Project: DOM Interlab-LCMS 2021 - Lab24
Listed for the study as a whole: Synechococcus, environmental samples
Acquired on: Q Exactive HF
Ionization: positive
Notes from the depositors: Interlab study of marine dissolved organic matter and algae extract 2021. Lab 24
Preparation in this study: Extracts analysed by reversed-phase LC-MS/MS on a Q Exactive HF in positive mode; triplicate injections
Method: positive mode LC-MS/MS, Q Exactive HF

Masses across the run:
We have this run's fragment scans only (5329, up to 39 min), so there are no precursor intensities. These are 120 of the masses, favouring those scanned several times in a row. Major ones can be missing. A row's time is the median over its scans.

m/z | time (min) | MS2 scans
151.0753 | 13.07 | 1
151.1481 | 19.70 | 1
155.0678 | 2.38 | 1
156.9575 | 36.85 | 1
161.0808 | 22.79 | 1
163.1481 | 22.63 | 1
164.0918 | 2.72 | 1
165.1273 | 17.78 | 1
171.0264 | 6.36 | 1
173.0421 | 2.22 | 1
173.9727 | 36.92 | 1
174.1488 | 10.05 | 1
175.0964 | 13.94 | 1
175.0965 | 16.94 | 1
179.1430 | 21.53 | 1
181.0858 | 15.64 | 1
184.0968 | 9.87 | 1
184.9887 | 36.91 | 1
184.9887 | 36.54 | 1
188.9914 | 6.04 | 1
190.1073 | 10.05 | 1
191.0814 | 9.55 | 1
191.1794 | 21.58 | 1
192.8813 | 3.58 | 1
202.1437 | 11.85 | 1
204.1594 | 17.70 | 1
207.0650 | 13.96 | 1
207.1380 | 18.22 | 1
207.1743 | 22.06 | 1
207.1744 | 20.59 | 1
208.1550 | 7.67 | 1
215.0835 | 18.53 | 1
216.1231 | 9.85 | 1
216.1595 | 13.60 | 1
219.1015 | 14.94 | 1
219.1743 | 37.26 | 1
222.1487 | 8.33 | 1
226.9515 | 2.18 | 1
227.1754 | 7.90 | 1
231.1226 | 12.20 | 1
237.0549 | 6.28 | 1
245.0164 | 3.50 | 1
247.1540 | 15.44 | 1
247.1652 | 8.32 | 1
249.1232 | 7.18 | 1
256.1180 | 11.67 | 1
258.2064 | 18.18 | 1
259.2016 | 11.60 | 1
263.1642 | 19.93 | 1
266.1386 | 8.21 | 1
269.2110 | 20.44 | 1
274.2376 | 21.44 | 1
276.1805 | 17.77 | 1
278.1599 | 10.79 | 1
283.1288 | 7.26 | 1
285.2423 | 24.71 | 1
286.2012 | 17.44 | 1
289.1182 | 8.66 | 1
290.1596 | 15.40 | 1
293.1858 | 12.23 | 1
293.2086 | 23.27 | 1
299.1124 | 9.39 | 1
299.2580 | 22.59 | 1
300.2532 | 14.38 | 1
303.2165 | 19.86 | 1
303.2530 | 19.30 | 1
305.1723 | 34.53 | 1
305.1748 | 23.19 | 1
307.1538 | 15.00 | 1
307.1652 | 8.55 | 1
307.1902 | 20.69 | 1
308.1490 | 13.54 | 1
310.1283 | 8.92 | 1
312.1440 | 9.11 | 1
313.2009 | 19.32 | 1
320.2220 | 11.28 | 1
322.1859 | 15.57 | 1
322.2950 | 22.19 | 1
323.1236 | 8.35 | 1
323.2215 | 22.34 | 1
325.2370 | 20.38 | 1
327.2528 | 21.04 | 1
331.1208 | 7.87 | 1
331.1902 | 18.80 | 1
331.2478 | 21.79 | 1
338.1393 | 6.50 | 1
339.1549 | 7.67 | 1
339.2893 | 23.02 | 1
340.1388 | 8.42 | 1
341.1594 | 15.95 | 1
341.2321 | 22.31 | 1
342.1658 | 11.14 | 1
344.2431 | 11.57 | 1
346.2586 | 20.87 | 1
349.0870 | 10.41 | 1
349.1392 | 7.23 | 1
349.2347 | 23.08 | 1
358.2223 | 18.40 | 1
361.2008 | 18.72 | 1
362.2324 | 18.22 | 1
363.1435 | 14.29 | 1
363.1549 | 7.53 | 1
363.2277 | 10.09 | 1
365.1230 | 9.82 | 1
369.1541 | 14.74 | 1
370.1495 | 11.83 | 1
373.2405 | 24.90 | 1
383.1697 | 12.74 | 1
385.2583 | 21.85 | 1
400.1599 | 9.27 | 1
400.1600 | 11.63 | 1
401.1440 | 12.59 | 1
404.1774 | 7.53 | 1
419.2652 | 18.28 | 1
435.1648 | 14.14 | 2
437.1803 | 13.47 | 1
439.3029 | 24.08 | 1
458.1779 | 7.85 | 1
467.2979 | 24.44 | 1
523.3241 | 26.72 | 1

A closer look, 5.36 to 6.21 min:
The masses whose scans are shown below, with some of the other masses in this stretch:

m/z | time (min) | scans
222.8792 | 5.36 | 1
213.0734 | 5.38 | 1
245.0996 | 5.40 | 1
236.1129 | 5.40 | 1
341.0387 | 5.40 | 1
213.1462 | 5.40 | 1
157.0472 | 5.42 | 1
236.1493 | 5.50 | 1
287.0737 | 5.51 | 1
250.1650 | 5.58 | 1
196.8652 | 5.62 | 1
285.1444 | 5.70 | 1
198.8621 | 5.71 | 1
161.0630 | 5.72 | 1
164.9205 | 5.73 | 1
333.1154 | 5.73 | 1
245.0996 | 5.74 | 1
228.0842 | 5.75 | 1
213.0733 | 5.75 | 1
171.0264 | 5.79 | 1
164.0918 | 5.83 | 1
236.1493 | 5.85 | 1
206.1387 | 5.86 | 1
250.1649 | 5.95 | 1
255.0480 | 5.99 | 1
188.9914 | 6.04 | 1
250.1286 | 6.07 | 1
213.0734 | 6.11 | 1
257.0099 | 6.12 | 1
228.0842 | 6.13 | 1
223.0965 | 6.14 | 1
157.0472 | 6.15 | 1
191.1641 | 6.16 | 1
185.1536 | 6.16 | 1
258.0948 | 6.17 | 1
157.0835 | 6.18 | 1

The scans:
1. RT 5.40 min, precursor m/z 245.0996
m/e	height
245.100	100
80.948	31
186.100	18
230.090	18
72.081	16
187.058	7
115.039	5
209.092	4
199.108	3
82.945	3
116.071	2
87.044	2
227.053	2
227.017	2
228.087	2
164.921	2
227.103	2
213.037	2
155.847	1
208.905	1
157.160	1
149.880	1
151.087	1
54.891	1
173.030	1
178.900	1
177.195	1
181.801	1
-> By mass alone: 116.071 C5H10NO2+, 87.044 C4H7O2+, 72.081 C4H10N+. No formula scored well. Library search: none.

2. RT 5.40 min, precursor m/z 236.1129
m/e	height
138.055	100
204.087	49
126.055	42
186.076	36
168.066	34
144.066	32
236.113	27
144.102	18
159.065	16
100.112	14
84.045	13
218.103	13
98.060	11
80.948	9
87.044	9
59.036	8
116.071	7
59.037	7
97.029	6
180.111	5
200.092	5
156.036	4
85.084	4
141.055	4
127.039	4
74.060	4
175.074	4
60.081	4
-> Likely formula C9H17NO6 ([M+H]+, ion C9H18NO6+). Confidence 0.97. Likely class: Organooxygen compounds.
Ranked candidates for C9H17NO6 [M+H]+:
COC1C(O)C(CO)OC(O)C1NC(C)=O, p=0.13
Methyl 2-acetamido-2-deoxy-glucopyranoside, COC1OC(CO)C(O)C(O)C1NC(C)=O, p=0.10
not listed, p=0.77
Peak formulas, by exact mass:
m/z 236.113 C9H18NO6+ precursor
m/z 218.103 C9H16NO5+ loss of H2O
m/z 204.087 C8H14NO5+ loss of CH4O
m/z 200.092 C9H14NO4+ loss of 2 H2O
m/z 186.076 C8H12NO4+
m/z 168.066 C8H10NO3+
m/z 159.065 C7H11O4+ loss of C2H7NO2
m/z 144.102 C7H14NO2+ loss of C2H4O4
m/z 144.066 C6H10NO3+ loss of C3H8O3
m/z 141.055 C7H9O3+
m/z 138.055 C7H8NO2+
m/z 127.039 C6H7O3+
m/z 126.055 C6H8NO2+
m/z 116.071 C5H10NO2+
m/z 100.112 C6H14N+
m/z 98.060 C5H8NO+
m/z 97.029 C5H5O2+
m/z 87.044 C4H7O2+
m/z 84.045 C4H6NO+
m/z 74.060 C3H8NO+

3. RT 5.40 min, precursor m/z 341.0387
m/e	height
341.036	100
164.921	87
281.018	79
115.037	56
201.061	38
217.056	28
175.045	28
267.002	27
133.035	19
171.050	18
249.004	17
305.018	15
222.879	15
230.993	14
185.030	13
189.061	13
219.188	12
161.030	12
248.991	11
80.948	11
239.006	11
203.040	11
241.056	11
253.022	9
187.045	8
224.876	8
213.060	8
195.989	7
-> Losses from the precursor: 2 H2O to 305.018, C2H4O2 to 281.018. No formula scored well. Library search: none.

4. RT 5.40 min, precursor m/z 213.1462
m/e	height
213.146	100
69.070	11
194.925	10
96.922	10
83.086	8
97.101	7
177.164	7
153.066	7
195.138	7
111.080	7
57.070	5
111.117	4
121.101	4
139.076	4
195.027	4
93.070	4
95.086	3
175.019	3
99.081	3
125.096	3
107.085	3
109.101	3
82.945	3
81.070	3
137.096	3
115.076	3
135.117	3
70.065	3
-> By mass alone: 137.096 C9H13O+, 57.070 C4H9+. No formula scored well. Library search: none.

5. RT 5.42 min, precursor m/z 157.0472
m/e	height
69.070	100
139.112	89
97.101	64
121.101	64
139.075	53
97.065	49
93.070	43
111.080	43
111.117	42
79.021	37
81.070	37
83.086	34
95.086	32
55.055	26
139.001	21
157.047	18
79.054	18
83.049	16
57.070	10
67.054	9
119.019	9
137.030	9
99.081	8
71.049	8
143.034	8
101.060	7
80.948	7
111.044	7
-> Ion formula probably C5H10NaO4+. Some main peaks are unassigned, so the spectrum may be mixed.

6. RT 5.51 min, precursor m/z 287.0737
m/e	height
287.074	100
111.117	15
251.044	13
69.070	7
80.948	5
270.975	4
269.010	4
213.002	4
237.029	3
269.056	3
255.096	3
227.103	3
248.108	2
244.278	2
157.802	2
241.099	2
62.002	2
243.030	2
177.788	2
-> Ion formula probably C10H16NaO8+. This ion alone may not settle the call.

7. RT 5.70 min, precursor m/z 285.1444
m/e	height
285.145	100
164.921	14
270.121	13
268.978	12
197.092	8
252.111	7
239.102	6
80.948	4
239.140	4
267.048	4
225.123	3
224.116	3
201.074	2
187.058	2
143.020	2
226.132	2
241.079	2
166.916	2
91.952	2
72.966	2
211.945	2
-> Ion formula probably C13H21N2O5+.

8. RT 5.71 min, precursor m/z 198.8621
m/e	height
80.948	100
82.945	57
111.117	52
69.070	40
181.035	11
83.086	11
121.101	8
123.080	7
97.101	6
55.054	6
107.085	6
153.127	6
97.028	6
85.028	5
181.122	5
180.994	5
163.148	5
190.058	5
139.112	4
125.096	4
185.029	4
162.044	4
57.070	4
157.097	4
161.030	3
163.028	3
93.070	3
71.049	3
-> No formula scored well. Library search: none.

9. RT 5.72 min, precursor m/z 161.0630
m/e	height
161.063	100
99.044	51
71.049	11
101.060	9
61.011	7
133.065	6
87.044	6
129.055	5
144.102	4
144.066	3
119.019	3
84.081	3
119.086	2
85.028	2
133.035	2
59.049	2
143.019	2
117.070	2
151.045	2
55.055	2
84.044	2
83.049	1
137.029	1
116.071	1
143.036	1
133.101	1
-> Ion formula probably C7H13O2S+. This spectrum alone may not be enough to confirm it. Confidence 0.70.
Peak formulas, by exact mass:
m/z 161.063 C7H13O2S+ precursor
m/z 101.060 C5H9O2+ loss of C2H4S
m/z 99.044 C5H7O2+ loss of C2H6S
m/z 87.044 C4H7O2+ loss of C3H6S
m/z 85.028 C4H5O2+ loss of C3H8S
m/z 71.049 C4H7O+ loss of C3H6OS
m/z 61.011 C2H5S+
m/z 59.049 C3H7O+

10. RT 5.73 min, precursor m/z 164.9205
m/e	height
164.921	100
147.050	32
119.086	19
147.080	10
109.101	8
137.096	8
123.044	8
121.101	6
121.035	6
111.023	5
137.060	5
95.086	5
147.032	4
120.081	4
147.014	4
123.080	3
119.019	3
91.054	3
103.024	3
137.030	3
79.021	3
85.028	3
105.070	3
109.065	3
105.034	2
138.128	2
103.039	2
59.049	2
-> No formula scored well. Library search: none.

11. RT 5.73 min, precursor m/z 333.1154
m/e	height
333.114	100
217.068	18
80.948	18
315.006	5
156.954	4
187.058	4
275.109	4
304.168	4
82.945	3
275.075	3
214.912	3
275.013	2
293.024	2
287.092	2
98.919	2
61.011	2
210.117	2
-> Ion formula probably C12H22NaO9+.

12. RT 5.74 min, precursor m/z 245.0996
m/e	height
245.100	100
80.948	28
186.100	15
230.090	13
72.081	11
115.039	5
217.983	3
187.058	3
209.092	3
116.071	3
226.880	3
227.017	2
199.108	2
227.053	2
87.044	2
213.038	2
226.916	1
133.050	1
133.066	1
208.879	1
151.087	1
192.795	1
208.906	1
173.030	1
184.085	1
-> By mass alone: 133.050 C5H9O4+, 116.071 C5H10NO2+, 87.044 C4H7O2+, 72.081 C4H10N+. No formula scored well. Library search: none.

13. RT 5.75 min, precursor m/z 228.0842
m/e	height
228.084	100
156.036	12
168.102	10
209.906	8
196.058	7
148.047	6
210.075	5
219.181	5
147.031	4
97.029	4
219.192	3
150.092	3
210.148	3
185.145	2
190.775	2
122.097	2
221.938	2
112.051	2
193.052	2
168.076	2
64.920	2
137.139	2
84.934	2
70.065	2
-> Ion formula probably C8H15NNaO5+. This spectrum alone may not be enough to confirm it.

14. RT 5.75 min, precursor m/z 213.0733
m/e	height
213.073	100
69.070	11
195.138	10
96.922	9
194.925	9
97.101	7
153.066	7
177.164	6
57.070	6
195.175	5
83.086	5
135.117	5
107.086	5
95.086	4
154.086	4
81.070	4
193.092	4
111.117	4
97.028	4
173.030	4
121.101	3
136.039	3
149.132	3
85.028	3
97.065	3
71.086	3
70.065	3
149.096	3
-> By mass alone: 153.066 C7H9N2O2+, 97.065 C6H9O+, 85.028 C4H5O2+, 83.086 C6H11+, 81.070 C6H9+, 71.086 C5H11+, 70.065 C4H8N+, 69.070 C5H9+, 57.070 C4H9+. Commonly read as 70.065 (proline immonium), though other structures fit. No formula scored well. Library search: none.

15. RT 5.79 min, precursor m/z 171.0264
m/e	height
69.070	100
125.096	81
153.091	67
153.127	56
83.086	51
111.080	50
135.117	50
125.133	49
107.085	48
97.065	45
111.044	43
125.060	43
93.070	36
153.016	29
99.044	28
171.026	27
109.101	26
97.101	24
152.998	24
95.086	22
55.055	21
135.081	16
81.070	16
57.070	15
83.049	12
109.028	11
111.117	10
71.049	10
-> Likely formula C5H8O5 ([M+Na]+, ion C5H8NaO5+). Some main peaks are unassigned, so the spectrum may be mixed.

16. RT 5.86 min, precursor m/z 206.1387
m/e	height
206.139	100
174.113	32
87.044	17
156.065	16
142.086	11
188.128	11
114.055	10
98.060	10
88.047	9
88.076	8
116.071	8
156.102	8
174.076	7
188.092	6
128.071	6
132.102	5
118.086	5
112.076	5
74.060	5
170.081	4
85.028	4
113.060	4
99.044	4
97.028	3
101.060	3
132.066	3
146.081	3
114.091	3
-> Likely formula C9H19NO4 ([M+H]+, ion C9H20NO4+). Confidence 0.87.
Ranked candidates for C9H19NO4 [M+H]+:
4-(dimethylamino)-2-methoxy-6-methyloxane-3,5-diol, COC1OC(C)C(O)C(N(C)C)C1O, p=0.10
not listed, p=0.90
Peak formulas, by exact mass:
m/z 206.139 C9H20NO4+ precursor
m/z 188.128 C9H18NO3+ loss of H2O
m/z 174.113 C8H16NO3+ loss of CH4O
m/z 156.102 C8H14NO2+
m/z 146.081 C6H12NO3+ loss of C3H8O
m/z 142.086 C7H12NO2+
m/z 132.102 C6H14NO2+ loss of C3H6O2
m/z 132.066 C5H10NO3+ loss of C4H10O
m/z 128.071 C6H10NO2+
m/z 118.086 C5H12NO2+ loss of C4H8O2
m/z 116.071 C5H10NO2+ loss of C4H10O2
m/z 114.091 C6H12NO+ loss of C3H8O3
m/z 113.060 C6H9O2+
m/z 112.076 C6H10NO+
m/z 101.060 C5H9O2+
m/z 99.044 C5H7O2+
m/z 98.060 C5H8NO+
m/z 97.028 C5H5O2+
m/z 88.076 C4H10NO+
m/z 87.044 C4H7O2+
m/z 85.028 C4H5O2+
m/z 74.060 C3H8NO+

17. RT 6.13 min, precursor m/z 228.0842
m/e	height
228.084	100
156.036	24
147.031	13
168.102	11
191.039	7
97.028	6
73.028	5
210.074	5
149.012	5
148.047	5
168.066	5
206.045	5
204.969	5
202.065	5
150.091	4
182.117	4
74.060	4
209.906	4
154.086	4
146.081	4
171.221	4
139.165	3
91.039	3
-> Ion formula C8H15NNaO5+; adduct and structure open. This ion alone may not settle the call.

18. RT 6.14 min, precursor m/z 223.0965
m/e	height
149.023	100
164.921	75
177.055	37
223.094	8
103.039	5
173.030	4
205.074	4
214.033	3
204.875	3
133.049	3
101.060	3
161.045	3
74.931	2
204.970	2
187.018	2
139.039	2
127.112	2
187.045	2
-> [M+H]+ of C12H14O4, probably Diethyl phthalate, CCOC(=O)c1ccccc1C(=O)OCC. Confidence 0.78.
Ranked candidates for C12H14O4 [M+H]+:
Diethyl phthalate, CCOC(=O)c1ccccc1C(=O)OCC, p=0.78
not listed, p=0.22
Peak formulas, by exact mass:
m/z 223.094 C12H15O4+ precursor
m/z 177.055 C10H9O3+ loss of C2H6O
m/z 149.023 C8H5O3+ loss of C4H10O
m/z 103.039 C4H7O3+

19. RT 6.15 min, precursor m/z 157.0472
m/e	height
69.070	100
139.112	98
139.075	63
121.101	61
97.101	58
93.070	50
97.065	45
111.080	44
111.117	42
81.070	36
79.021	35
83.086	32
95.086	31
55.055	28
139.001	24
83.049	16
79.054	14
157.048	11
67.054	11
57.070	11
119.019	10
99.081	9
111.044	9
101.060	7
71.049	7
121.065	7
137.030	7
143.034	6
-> Ion formula probably C5H10NaO4+. Some main peaks are unassigned, so the spectrum may be mixed.

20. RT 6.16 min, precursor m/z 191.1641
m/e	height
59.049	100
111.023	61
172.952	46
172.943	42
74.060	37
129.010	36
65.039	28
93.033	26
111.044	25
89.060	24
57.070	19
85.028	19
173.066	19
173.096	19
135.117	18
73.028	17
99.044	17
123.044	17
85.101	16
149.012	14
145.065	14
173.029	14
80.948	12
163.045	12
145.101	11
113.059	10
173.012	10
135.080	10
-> Likely formula C10H22O3 ([M+H]+, ion C10H23O3+).

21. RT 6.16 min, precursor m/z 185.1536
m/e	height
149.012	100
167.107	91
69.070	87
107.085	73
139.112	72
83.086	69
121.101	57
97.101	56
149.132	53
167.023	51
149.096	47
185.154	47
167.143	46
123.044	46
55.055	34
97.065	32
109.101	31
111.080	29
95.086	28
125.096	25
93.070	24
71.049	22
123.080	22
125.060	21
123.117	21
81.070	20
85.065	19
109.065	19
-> Ion formula C11H21O2+; adduct and structure open. Confidence 1.00.
Peak formulas, by exact mass:
m/z 185.154 C11H21O2+ precursor
m/z 167.143 C11H19O+ loss of H2O
m/z 149.132 C11H17+ loss of 2 H2O
m/z 139.112 C9H15O+ loss of C2H6O
m/z 125.096 C8H13O+ loss of C3H8O
m/z 123.117 C9H15+ loss of C2H6O2
m/z 123.080 C8H11O+
m/z 121.101 C9H13+
m/z 111.080 C7H11O+ loss of C4H10O
m/z 109.101 C8H13+ loss of C3H8O2
m/z 107.085 C8H11+
m/z 97.101 C7H13+ loss of C4H8O2
m/z 97.065 C6H9O+ loss of C5H12O
m/z 95.086 C7H11+ loss of C4H10O2
m/z 93.070 C7H9+
m/z 85.065 C5H9O+
m/z 83.086 C6H11+
m/z 81.070 C6H9+
m/z 71.049 C4H7O+
m/z 69.070 C5H9+
m/z 55.055 C4H7+

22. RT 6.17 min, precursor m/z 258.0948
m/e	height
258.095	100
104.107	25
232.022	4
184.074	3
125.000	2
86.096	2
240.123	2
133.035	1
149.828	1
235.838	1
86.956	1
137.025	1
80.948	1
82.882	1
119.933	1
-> Tentatively Methyl 2-acetamido-2-deoxy-glucopyranoside, COC1OC(CO)C(O)C(O)C1NC(C)=O or a related isomer (C9H17NO6, [M+Na]+). Confidence 0.57. Likely class: Organooxygen compounds. This ion alone may not settle the call.
Peak formulas, by exact mass:
m/z 258.095 C9H17NNaO6+ precursor
m/z 104.107 C5H14NO+
m/z 86.096 C5H12N+

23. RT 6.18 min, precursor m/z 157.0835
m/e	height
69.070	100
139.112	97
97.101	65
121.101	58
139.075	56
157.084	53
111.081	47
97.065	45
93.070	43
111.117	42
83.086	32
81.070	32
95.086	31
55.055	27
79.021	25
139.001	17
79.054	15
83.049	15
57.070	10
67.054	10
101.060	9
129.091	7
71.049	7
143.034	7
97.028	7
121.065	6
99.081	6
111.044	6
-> Likely formula C6H14O3 ([M+Na]+, ion C6H14NaO3+).

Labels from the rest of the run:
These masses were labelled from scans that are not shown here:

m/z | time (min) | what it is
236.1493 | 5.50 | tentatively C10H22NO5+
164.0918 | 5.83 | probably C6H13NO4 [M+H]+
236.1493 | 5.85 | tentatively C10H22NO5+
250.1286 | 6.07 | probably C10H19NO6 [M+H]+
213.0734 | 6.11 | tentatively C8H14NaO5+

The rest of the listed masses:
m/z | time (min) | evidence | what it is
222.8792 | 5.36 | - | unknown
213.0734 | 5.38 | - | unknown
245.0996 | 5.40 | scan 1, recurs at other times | unknown (perhaps background, or a peak's tail)
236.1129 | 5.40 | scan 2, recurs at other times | probably C9H17NO6 [M+H]+ (perhaps background, or a peak's tail)
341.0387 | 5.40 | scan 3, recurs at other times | unknown (perhaps background, or a peak's tail)
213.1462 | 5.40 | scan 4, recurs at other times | unknown (perhaps background, or a peak's tail)
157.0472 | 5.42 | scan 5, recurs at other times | tentatively C5H10NaO4+ (the spectrum may be mixed) (perhaps background, or a peak's tail)
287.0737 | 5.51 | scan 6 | tentatively C10H16NaO8+
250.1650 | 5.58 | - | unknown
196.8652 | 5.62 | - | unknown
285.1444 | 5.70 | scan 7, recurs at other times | tentatively C13H21N2O5+ (perhaps background, or a peak's tail)
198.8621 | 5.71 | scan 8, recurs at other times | unknown (perhaps background, or a peak's tail)
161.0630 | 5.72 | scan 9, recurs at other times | tentatively C7H13O2S+ (perhaps background, or a peak's tail)
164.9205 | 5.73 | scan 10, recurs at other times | unknown (perhaps background, or a peak's tail)
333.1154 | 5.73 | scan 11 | tentatively C12H22NaO9+
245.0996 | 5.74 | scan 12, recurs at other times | unknown (perhaps background, or a peak's tail)
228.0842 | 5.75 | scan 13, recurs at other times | tentatively C8H15NNaO5+ (perhaps background, or a peak's tail)
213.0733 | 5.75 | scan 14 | unknown
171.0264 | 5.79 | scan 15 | probably C5H8O5 [M+Na]+ (the spectrum may be mixed)
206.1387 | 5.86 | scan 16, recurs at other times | probably C9H19NO4 [M+H]+ (perhaps background, or a peak's tail)
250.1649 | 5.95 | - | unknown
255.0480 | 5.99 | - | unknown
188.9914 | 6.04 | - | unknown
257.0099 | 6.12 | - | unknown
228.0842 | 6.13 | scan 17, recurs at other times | probably C8H15NNaO5+ (perhaps background, or a peak's tail)
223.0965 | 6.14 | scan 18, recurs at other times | likely Diethyl phthalate, C12H14O4 [M+H]+, usually a lab contaminant (perhaps background, or a peak's tail)
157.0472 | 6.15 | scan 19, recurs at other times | tentatively C5H10NaO4+ (the spectrum may be mixed) (perhaps background, or a peak's tail)
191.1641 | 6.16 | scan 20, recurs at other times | probably C10H22O3 [M+H]+ (perhaps background, or a peak's tail)
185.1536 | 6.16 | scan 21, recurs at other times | C11H21O2+ (perhaps background, or a peak's tail)
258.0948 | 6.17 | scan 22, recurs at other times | tentatively Methyl 2-acetamido-2-deoxy-glucopyranoside or an isomer, C9H17NO6 [M+Na]+ (perhaps background, or a peak's tail)
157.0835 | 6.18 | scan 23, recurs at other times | probably C6H14O3 [M+Na]+ (perhaps background, or a peak's tail)